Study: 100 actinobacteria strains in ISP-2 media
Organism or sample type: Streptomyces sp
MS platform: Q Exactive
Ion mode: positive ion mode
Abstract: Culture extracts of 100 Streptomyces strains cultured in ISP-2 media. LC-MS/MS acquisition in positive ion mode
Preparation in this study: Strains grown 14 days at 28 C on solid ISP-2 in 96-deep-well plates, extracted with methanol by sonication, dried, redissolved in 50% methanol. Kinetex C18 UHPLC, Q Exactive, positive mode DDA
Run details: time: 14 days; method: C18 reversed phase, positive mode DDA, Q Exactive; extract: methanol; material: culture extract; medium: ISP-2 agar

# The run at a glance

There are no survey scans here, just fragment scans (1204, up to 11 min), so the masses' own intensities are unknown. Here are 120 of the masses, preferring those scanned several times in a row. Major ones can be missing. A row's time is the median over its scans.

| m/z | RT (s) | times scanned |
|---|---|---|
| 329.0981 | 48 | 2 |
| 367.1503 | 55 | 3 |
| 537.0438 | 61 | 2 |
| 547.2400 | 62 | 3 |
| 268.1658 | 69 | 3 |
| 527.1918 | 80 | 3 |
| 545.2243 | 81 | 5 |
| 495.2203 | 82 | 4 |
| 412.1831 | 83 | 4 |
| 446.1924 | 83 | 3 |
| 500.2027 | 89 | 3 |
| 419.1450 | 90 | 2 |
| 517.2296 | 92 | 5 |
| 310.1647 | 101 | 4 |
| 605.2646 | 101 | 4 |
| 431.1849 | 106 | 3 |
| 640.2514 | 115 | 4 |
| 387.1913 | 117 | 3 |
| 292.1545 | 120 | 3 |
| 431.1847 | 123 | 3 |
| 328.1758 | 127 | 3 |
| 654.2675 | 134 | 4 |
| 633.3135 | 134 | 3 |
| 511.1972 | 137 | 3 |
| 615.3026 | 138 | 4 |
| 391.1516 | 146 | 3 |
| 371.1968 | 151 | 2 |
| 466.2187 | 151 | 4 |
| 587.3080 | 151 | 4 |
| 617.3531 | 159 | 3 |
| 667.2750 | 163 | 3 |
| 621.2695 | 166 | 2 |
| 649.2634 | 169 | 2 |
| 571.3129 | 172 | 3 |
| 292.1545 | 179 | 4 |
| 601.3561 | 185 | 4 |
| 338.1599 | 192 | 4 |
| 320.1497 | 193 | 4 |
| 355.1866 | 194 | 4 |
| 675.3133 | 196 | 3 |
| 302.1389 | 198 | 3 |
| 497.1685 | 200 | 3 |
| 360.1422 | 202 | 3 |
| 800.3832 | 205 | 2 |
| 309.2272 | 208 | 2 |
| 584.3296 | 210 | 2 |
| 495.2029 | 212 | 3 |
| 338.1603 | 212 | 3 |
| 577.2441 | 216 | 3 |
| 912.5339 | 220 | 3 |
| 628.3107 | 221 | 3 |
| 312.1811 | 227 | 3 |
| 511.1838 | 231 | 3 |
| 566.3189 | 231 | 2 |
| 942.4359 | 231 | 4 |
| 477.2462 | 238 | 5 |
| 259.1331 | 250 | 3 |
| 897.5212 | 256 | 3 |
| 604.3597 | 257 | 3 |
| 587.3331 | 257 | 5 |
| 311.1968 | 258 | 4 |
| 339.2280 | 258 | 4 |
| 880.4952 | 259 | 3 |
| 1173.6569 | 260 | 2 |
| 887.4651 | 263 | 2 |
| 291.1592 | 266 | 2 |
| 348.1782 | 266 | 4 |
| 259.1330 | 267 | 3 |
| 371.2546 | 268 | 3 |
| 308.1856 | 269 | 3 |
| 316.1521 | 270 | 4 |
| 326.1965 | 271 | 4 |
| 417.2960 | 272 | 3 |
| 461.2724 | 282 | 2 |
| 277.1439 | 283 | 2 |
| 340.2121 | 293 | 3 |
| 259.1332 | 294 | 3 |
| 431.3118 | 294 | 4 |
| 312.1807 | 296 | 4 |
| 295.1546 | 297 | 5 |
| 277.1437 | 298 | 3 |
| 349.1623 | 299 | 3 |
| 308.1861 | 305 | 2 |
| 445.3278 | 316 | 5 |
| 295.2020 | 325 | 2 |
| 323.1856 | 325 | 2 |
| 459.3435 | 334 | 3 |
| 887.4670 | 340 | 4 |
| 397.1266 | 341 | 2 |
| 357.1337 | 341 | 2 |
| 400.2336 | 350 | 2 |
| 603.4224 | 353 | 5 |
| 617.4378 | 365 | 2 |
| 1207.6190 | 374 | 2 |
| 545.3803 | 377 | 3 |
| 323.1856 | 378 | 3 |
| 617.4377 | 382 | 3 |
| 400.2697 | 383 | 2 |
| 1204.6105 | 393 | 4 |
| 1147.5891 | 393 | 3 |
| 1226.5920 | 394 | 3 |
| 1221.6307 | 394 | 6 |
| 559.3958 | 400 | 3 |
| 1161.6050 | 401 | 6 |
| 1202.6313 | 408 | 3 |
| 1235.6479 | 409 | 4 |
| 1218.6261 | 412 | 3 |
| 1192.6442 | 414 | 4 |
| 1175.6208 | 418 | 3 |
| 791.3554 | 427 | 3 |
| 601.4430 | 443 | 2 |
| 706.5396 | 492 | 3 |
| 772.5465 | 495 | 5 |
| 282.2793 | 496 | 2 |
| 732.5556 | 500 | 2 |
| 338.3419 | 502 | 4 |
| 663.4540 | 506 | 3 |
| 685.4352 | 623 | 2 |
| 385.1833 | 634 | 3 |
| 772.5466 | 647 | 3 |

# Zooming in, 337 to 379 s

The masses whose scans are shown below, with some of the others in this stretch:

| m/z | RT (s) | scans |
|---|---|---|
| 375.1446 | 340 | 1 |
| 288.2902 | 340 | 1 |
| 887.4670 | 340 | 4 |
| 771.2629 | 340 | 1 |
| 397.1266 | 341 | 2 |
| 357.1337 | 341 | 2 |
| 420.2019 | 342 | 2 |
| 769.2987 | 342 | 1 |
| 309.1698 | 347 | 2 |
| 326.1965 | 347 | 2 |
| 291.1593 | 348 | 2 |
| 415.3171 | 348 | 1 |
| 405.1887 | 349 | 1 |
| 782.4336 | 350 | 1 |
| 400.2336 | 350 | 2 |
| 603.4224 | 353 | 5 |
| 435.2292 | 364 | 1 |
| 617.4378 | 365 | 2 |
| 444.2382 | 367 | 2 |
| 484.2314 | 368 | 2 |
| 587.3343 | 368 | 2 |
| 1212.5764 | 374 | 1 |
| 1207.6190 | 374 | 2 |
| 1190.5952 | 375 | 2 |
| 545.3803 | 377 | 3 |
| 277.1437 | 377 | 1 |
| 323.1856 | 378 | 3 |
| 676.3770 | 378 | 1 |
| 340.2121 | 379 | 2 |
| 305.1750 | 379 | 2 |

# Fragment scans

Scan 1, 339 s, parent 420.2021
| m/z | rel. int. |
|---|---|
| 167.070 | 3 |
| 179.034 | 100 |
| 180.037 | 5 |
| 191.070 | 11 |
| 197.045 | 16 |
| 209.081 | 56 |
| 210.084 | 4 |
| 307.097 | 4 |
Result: Likely formula C22H26O7 ([M+NH4]+, ion C22H30NO7+).
Fragment ions: 179.034 C9H7O4+; 191.070 C11H11O3+; 197.045 C9H9O5+; 209.081 C11H13O4+

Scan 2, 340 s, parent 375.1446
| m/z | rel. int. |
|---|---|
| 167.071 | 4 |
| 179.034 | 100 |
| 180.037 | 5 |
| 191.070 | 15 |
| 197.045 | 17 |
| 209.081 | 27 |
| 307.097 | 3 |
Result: Likely formula C20H22O7 ([M+H]+, ion C20H23O7+).
Fragment ions: 179.034 C9H7O4+; 191.070 C11H11O3+; 197.045 C9H9O5+; 209.081 C11H13O4+

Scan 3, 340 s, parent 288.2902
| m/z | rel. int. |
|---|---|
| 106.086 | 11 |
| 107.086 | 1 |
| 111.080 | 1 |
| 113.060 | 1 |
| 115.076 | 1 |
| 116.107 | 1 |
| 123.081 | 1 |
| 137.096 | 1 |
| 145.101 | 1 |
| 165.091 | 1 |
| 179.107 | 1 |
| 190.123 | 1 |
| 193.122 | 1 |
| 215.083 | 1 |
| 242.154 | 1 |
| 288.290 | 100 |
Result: The ion is C17H38NO2+.
Fragment ions: 106.086 C4H12NO2+; 107.086 C8H11+; 111.080 C7H11O+; 115.076 C6H11O2+; 116.107 C6H14NO+; 288.290 C17H38NO2+ (precursor)

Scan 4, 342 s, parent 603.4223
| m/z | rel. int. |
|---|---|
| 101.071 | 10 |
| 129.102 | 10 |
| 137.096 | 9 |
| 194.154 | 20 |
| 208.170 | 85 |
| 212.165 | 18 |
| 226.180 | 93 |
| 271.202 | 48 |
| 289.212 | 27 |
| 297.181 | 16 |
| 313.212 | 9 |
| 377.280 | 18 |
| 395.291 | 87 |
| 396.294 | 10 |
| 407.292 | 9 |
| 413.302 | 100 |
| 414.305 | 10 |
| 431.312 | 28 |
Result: Low-mass fragments fit 101.071 C4H9N2O+. Formula candidates: C32H55N6O5+, score 0.09.

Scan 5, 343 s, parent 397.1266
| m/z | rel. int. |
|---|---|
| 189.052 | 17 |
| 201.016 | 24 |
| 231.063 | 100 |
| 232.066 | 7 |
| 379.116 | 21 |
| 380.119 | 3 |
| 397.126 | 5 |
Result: Appears at about the same time as scan 2, and the two masses fit one molecule, C20H22O7, as [M+H]+ there and [M+Na]+ here. That would make the ion C20H22NaO7+.
Fragment ions: 189.052 C9H10NaO3+; 201.016 C9H6NaO4+; 231.063 C11H12NaO4+; 379.116 C20H20NaO6+ loss of H2O; 397.126 C20H22NaO7+ (precursor)

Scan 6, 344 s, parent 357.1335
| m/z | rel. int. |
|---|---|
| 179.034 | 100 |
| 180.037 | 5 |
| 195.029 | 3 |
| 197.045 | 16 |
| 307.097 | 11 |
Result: The ion is C20H21O6+.
Fragment ions: 179.034 C9H7O4+; 197.045 C9H9O5+; 307.097 C19H15O4+

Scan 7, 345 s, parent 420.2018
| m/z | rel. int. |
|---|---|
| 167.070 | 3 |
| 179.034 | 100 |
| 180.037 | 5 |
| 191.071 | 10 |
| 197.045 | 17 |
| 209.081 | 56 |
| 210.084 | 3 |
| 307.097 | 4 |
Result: Likely formula C22H26O7 ([M+NH4]+, ion C22H30NO7+).
Fragment ions: 179.034 C9H7O4+; 191.071 C11H11O3+; 197.045 C9H9O5+; 209.081 C11H13O4+

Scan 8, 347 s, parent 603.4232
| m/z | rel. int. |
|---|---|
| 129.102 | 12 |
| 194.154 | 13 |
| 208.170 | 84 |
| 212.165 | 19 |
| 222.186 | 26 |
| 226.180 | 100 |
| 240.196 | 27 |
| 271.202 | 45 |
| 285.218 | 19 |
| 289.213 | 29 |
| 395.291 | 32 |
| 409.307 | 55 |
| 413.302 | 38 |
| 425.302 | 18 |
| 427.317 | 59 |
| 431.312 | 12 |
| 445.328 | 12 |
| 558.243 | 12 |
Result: Tentative composition C32H55N6O5+.
Fragment ions: 129.102 C6H13N2O+; 194.154 C12H20NO+; 208.170 C13H22NO+; 212.165 C12H22NO2+; 222.186 C14H24NO+; 226.180 C13H24NO2+; 240.196 C14H26NO2+; 271.202 C14H27N2O3+; 285.218 C15H29N2O3+; 431.312 C23H39N6O2+; 445.328 C24H41N6O2+

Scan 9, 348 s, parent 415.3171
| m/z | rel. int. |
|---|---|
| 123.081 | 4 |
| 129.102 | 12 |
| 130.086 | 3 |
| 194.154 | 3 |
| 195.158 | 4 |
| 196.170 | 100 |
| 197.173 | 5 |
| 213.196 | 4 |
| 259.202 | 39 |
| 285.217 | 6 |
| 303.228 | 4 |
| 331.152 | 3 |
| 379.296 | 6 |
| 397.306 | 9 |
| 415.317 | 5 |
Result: Tentative composition C22H43N2O5+.
Fragment ions: 123.081 C8H11O+; 129.102 C6H13N2O+; 196.170 C12H22NO+; 213.196 C12H25N2O+; 259.202 C13H27N2O3+; 285.217 C15H29N2O3+; 379.296 C22H39N2O3+ loss of 2 H2O; 397.306 C22H41N2O4+ loss of H2O; 415.317 C22H43N2O5+ (precursor)

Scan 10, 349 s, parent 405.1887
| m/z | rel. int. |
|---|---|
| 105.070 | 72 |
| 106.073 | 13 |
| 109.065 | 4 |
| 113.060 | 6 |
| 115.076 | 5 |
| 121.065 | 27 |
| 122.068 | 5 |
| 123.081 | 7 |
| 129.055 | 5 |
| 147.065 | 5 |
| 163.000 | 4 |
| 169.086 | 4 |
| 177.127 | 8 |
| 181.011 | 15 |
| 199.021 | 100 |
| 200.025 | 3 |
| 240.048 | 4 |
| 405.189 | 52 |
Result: Tentative composition C20H30NaO7+.
Fragment ions: 105.070 C8H9+; 109.065 C7H9O+; 113.060 C6H9O2+; 115.076 C6H11O2+; 121.065 C8H9O+; 123.081 C8H11O+; 129.055 C6H9O3+; 147.065 C6H11O4+; 169.086 C9H13O3+; 177.127 C12H17O+; 181.011 C6H6NaO5+; 199.021 C6H8NaO6+; 405.189 C20H30NaO7+ (precursor)

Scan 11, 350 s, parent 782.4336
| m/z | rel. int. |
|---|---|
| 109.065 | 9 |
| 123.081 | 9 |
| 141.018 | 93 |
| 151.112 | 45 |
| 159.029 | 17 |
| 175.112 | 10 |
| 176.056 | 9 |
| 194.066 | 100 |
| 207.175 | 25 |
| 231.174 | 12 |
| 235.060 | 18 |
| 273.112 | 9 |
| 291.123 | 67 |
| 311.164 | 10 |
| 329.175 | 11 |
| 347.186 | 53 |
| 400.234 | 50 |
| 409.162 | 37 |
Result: Likely formula C20H30O7 ([2M+NH4]+, ion C40H64NO14+). This ion alone may not settle the call.
Fragment ions: 109.065 C7H9O+; 123.081 C8H11O+; 141.018 C6H5O4+; 151.112 C10H15O+; 159.029 C6H7O5+; 175.112 C12H15O+; 176.056 C6H10NO5+; 194.066 C6H12NO6+; 207.175 C14H23O+; 231.174 C16H23O+; 235.060 C12H11O5+; 273.112 C16H17O4+; 291.123 C16H19O5+; 311.164 C20H23O3+; 329.175 C20H25O4+; 347.186 C20H27O5+; 400.234 C20H34NO7+

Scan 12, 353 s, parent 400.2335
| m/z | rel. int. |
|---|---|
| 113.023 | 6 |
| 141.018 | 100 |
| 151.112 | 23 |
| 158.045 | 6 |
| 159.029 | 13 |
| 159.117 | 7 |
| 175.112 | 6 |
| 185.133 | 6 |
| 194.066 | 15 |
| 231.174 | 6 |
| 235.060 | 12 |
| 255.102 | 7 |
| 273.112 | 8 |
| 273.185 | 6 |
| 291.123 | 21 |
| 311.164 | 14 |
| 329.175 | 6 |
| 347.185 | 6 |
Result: Comes out with scan 11, and together they fit one molecule, C20H30O7, as [2M+NH4]+ there and [M+NH4]+ here. That would make the ion C20H34NO7+.
Fragment ions: 113.023 C5H5O3+; 141.018 C6H5O4+; 151.112 C10H15O+; 158.045 C6H8NO4+; 159.029 C6H7O5+; 159.117 C12H15+; 175.112 C12H15O+; 185.133 C14H17+; 194.066 C6H12NO6+; 231.174 C16H23O+; 273.185 C18H25O2+; 311.164 C20H23O3+; 329.175 C20H25O4+; 347.185 C20H27O5+ loss of 2 H2O + NH3

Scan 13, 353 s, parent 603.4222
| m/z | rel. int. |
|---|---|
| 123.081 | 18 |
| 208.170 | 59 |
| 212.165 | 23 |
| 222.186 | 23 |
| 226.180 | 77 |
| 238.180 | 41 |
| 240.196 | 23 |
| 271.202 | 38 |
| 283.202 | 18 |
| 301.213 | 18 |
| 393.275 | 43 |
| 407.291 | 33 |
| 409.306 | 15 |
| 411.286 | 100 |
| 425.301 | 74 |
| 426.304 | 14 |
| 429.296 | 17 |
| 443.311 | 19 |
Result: Not annotated.

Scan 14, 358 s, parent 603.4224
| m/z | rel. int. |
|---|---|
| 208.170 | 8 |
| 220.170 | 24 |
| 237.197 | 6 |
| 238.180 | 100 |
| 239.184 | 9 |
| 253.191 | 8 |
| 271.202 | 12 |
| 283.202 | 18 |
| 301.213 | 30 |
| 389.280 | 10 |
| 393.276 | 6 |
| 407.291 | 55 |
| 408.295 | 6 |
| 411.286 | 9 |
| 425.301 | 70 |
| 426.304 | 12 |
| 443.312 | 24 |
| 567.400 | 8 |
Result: Unassigned.

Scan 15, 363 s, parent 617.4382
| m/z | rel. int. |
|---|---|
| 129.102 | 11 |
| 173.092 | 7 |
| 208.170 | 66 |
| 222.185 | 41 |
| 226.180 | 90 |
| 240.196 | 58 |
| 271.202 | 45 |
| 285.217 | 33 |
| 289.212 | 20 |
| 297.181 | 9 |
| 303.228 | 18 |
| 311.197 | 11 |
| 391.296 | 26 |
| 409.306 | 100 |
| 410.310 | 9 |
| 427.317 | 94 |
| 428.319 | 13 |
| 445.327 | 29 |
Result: Low-mass fragments fit 173.092 C7H13N2O3+, 129.102 C6H13N2O+. Formula candidates: C33H57N6O5+, score 0.25.

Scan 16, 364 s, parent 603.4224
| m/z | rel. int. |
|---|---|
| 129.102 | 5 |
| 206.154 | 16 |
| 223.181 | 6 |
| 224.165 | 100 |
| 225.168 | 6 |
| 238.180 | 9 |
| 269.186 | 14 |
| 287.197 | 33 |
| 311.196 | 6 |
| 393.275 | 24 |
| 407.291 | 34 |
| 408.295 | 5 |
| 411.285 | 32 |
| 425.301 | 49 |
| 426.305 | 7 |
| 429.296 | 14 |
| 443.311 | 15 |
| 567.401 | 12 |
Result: Tentative composition C32H55N6O5+.
Fragment ions: 129.102 C6H13N2O+; 206.154 C13H20NO+; 223.181 C13H23N2O+; 224.165 C13H22NO2+; 238.180 C14H24NO2+; 269.186 C14H25N2O3+; 311.196 C16H27N2O4+; 393.275 C22H37N2O4+; 407.291 C23H39N2O4+; 429.296 C23H37N6O2+; 443.311 C24H39N6O2+; 567.401 C32H51N6O3+ loss of 2 H2O

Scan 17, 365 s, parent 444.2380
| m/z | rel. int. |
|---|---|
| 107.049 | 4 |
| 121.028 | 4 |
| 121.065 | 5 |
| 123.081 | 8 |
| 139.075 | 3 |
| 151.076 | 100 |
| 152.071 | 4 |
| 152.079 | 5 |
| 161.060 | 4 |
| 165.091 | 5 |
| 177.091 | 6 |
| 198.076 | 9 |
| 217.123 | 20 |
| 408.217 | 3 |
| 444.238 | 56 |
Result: Tentative composition C25H34NO6+.
Fragment ions: 107.049 C7H7O+; 121.028 C7H5O2+; 121.065 C8H9O+; 123.081 C8H11O+; 151.076 C9H11O2+; 161.060 C10H9O2+; 165.091 C10H13O2+; 177.091 C11H13O2+; 198.076 C9H12NO4+; 217.123 C14H17O2+; 444.238 C25H34NO6+ (precursor)

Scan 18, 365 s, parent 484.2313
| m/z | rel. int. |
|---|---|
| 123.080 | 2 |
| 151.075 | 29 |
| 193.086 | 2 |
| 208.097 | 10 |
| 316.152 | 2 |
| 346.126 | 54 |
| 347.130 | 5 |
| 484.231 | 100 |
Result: Formula candidates: C25H35NNaO7+, score 0.18.

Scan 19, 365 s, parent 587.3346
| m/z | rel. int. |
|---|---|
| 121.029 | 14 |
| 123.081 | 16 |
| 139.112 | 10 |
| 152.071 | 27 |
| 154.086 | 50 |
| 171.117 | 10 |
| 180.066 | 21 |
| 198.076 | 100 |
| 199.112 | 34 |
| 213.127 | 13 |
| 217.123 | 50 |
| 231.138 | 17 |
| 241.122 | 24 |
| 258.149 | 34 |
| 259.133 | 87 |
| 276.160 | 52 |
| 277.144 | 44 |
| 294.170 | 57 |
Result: Tentative composition C32H47N2O8+.
Fragment ions: 121.029 C7H5O2+; 123.081 C8H11O+; 139.112 C9H15O+; 152.071 C8H10NO2+; 154.086 C8H12NO2+; 171.117 C13H15+; 180.066 C9H10NO3+; 198.076 C9H12NO4+; 199.112 C14H15O+; 213.127 C15H17O+; 217.123 C14H17O2+; 231.138 C15H19O2+; 241.122 C16H17O2+; 258.149 C16H20NO2+; 259.133 C16H19O3+; 276.160 C16H22NO3+; 277.144 C16H21O4+; 294.170 C16H24NO4+

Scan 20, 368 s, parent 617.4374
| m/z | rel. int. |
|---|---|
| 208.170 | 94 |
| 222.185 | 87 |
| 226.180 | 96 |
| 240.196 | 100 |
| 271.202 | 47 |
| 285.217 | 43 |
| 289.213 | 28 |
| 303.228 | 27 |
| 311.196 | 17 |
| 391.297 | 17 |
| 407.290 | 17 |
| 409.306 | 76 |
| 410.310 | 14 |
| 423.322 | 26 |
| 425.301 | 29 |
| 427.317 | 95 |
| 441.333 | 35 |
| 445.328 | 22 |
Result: Formula candidates: C32H61N2O9+, score 0.20.

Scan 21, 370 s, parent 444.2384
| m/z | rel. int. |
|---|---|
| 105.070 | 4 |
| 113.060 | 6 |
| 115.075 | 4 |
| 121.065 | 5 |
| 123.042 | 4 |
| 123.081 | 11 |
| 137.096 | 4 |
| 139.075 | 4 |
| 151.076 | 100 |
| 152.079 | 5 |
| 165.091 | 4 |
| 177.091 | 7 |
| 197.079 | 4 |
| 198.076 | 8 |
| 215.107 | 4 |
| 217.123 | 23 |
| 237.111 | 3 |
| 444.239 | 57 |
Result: Tentative composition C25H34NO6+.
Fragment ions: 113.060 C6H9O2+; 121.065 C8H9O+; 123.081 C8H11O+; 139.075 C8H11O2+; 151.076 C9H11O2+; 177.091 C11H13O2+; 198.076 C9H12NO4+; 215.107 C14H15O2+; 217.123 C14H17O2+; 444.239 C25H34NO6+ (precursor)

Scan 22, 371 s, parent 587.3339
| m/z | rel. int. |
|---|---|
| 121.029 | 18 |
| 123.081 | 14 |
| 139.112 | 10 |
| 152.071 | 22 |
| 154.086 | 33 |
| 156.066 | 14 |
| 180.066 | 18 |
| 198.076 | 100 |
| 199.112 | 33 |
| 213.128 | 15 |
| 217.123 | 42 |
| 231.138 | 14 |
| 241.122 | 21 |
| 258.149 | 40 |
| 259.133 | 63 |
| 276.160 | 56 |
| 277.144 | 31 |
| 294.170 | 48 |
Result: Tentative composition C32H47N2O8+.
Fragment ions: 121.029 C7H5O2+; 123.081 C8H11O+; 139.112 C9H15O+; 152.071 C8H10NO2+; 154.086 C8H12NO2+; 156.066 C7H10NO3+; 180.066 C9H10NO3+; 198.076 C9H12NO4+; 199.112 C14H15O+; 213.128 C15H17O+; 217.123 C14H17O2+; 231.138 C15H19O2+; 241.122 C16H17O2+; 258.149 C16H20NO2+; 259.133 C16H19O3+; 276.160 C16H22NO3+; 277.144 C16H21O4+; 294.170 C16H24NO4+

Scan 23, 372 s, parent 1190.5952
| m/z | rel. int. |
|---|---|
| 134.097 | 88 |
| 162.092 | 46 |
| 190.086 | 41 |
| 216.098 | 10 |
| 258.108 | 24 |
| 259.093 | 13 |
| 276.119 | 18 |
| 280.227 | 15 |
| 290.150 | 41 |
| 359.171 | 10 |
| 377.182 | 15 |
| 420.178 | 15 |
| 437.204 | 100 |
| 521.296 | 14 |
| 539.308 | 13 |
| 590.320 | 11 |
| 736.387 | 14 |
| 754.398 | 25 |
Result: Tentative composition C57H92NO25+.
Fragment ions: 162.092 C10H12NO+; 190.086 C11H12NO2+; 280.227 C17H30NO2+; 359.171 C17H27O8+; 377.182 C17H29O9+; 420.178 C22H28O8+•; 437.204 C19H33O11+

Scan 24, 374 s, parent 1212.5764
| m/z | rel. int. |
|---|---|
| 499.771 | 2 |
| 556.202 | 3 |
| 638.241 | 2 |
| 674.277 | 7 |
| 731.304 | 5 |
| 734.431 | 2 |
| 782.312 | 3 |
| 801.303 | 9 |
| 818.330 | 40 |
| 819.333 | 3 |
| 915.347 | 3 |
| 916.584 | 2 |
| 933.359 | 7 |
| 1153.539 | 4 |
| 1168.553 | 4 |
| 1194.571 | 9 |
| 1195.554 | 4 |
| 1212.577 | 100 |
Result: Losses from the precursor: NH3 to 1195.554, H2O to 1194.571.

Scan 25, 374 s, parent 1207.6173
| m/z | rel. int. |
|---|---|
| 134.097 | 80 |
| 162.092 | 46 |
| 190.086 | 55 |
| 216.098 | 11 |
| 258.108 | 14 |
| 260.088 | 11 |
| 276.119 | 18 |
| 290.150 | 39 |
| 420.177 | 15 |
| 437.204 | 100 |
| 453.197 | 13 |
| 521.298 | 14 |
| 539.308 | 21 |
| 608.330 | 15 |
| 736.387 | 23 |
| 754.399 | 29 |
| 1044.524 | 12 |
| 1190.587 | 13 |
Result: Low-mass fragments fit 134.097 C9H12N+.

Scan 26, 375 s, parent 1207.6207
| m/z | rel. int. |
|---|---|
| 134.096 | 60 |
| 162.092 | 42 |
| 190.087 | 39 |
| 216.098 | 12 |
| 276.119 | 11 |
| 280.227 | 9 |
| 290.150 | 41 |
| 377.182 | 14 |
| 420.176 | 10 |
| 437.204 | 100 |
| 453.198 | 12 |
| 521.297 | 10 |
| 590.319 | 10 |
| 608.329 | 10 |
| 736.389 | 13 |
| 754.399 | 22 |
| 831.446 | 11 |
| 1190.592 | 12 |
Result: Losses from the precursor: NH3 to 1190.592. Low-mass fragments fit 134.096 C9H12N+.

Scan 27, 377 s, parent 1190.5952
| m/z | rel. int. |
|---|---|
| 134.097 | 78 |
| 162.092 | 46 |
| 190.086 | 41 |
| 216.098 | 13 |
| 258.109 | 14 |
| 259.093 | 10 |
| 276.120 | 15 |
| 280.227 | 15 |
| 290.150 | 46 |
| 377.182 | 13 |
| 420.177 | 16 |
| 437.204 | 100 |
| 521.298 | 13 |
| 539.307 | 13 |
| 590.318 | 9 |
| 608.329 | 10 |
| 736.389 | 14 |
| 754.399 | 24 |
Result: Tentative composition C57H92NO25+.
Fragment ions: 162.092 C10H12NO+; 190.086 C11H12NO2+; 258.109 C12H18O6+•; 280.227 C17H30NO2+; 290.150 C17H22O4+•; 377.182 C17H29O9+; 420.177 C32H22N+; 437.204 C19H33O11+; 736.389 C38H58NO13+; 754.399 C38H60NO14+

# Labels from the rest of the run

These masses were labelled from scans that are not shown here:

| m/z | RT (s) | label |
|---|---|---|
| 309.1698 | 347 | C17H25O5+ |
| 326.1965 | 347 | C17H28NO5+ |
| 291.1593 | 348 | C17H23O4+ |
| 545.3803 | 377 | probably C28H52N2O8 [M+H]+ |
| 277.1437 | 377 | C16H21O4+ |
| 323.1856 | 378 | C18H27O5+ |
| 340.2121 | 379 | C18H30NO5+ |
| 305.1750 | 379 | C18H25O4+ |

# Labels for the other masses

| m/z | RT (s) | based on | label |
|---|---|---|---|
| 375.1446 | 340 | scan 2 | probably C20H22O7 [M+H]+ |
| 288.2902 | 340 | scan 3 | C17H38NO2+ |
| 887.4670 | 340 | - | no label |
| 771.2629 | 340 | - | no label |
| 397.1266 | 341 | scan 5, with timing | probably [M+Na]+ of the molecule that gives 375.1446 (C20H22O7) |
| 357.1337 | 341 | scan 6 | C20H21O6+ |
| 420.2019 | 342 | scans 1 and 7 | probably C22H26O7 [M+NH4]+ |
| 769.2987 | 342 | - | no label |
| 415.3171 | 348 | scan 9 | tentatively C22H43N2O5+ |
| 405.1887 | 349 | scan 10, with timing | probably [M+Na]+ of the molecule that gives 400.2336 (C20H30O7) |
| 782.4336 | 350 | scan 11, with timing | probably [2M+NH4]+ of the molecule that gives 400.2336 (C20H30O7) |
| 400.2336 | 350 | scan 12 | probably C20H30O7 [M+NH4]+ |
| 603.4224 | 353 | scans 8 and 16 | tentatively C32H55N6O5+ |
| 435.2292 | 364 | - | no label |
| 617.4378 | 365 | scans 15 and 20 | no label |
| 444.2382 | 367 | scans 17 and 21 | tentatively C25H34NO6+ |
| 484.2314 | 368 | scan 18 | no label |
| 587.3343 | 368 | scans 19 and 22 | tentatively C32H47N2O8+ |
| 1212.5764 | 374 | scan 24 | no label |
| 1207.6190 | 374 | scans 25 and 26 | no label |
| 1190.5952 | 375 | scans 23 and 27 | tentatively C57H92NO25+ |
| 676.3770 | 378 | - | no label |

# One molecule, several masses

- At 340 s, 2 masses probably come from one molecule, C20H22O7: 375.1446 [M+H]+ and 397.1266 [M+Na]+.
- At 350 s, 3 masses probably come from one molecule, C20H30O7: 400.2336 [M+NH4]+, 405.1887 [M+Na]+ and 782.4336 [2M+NH4]+.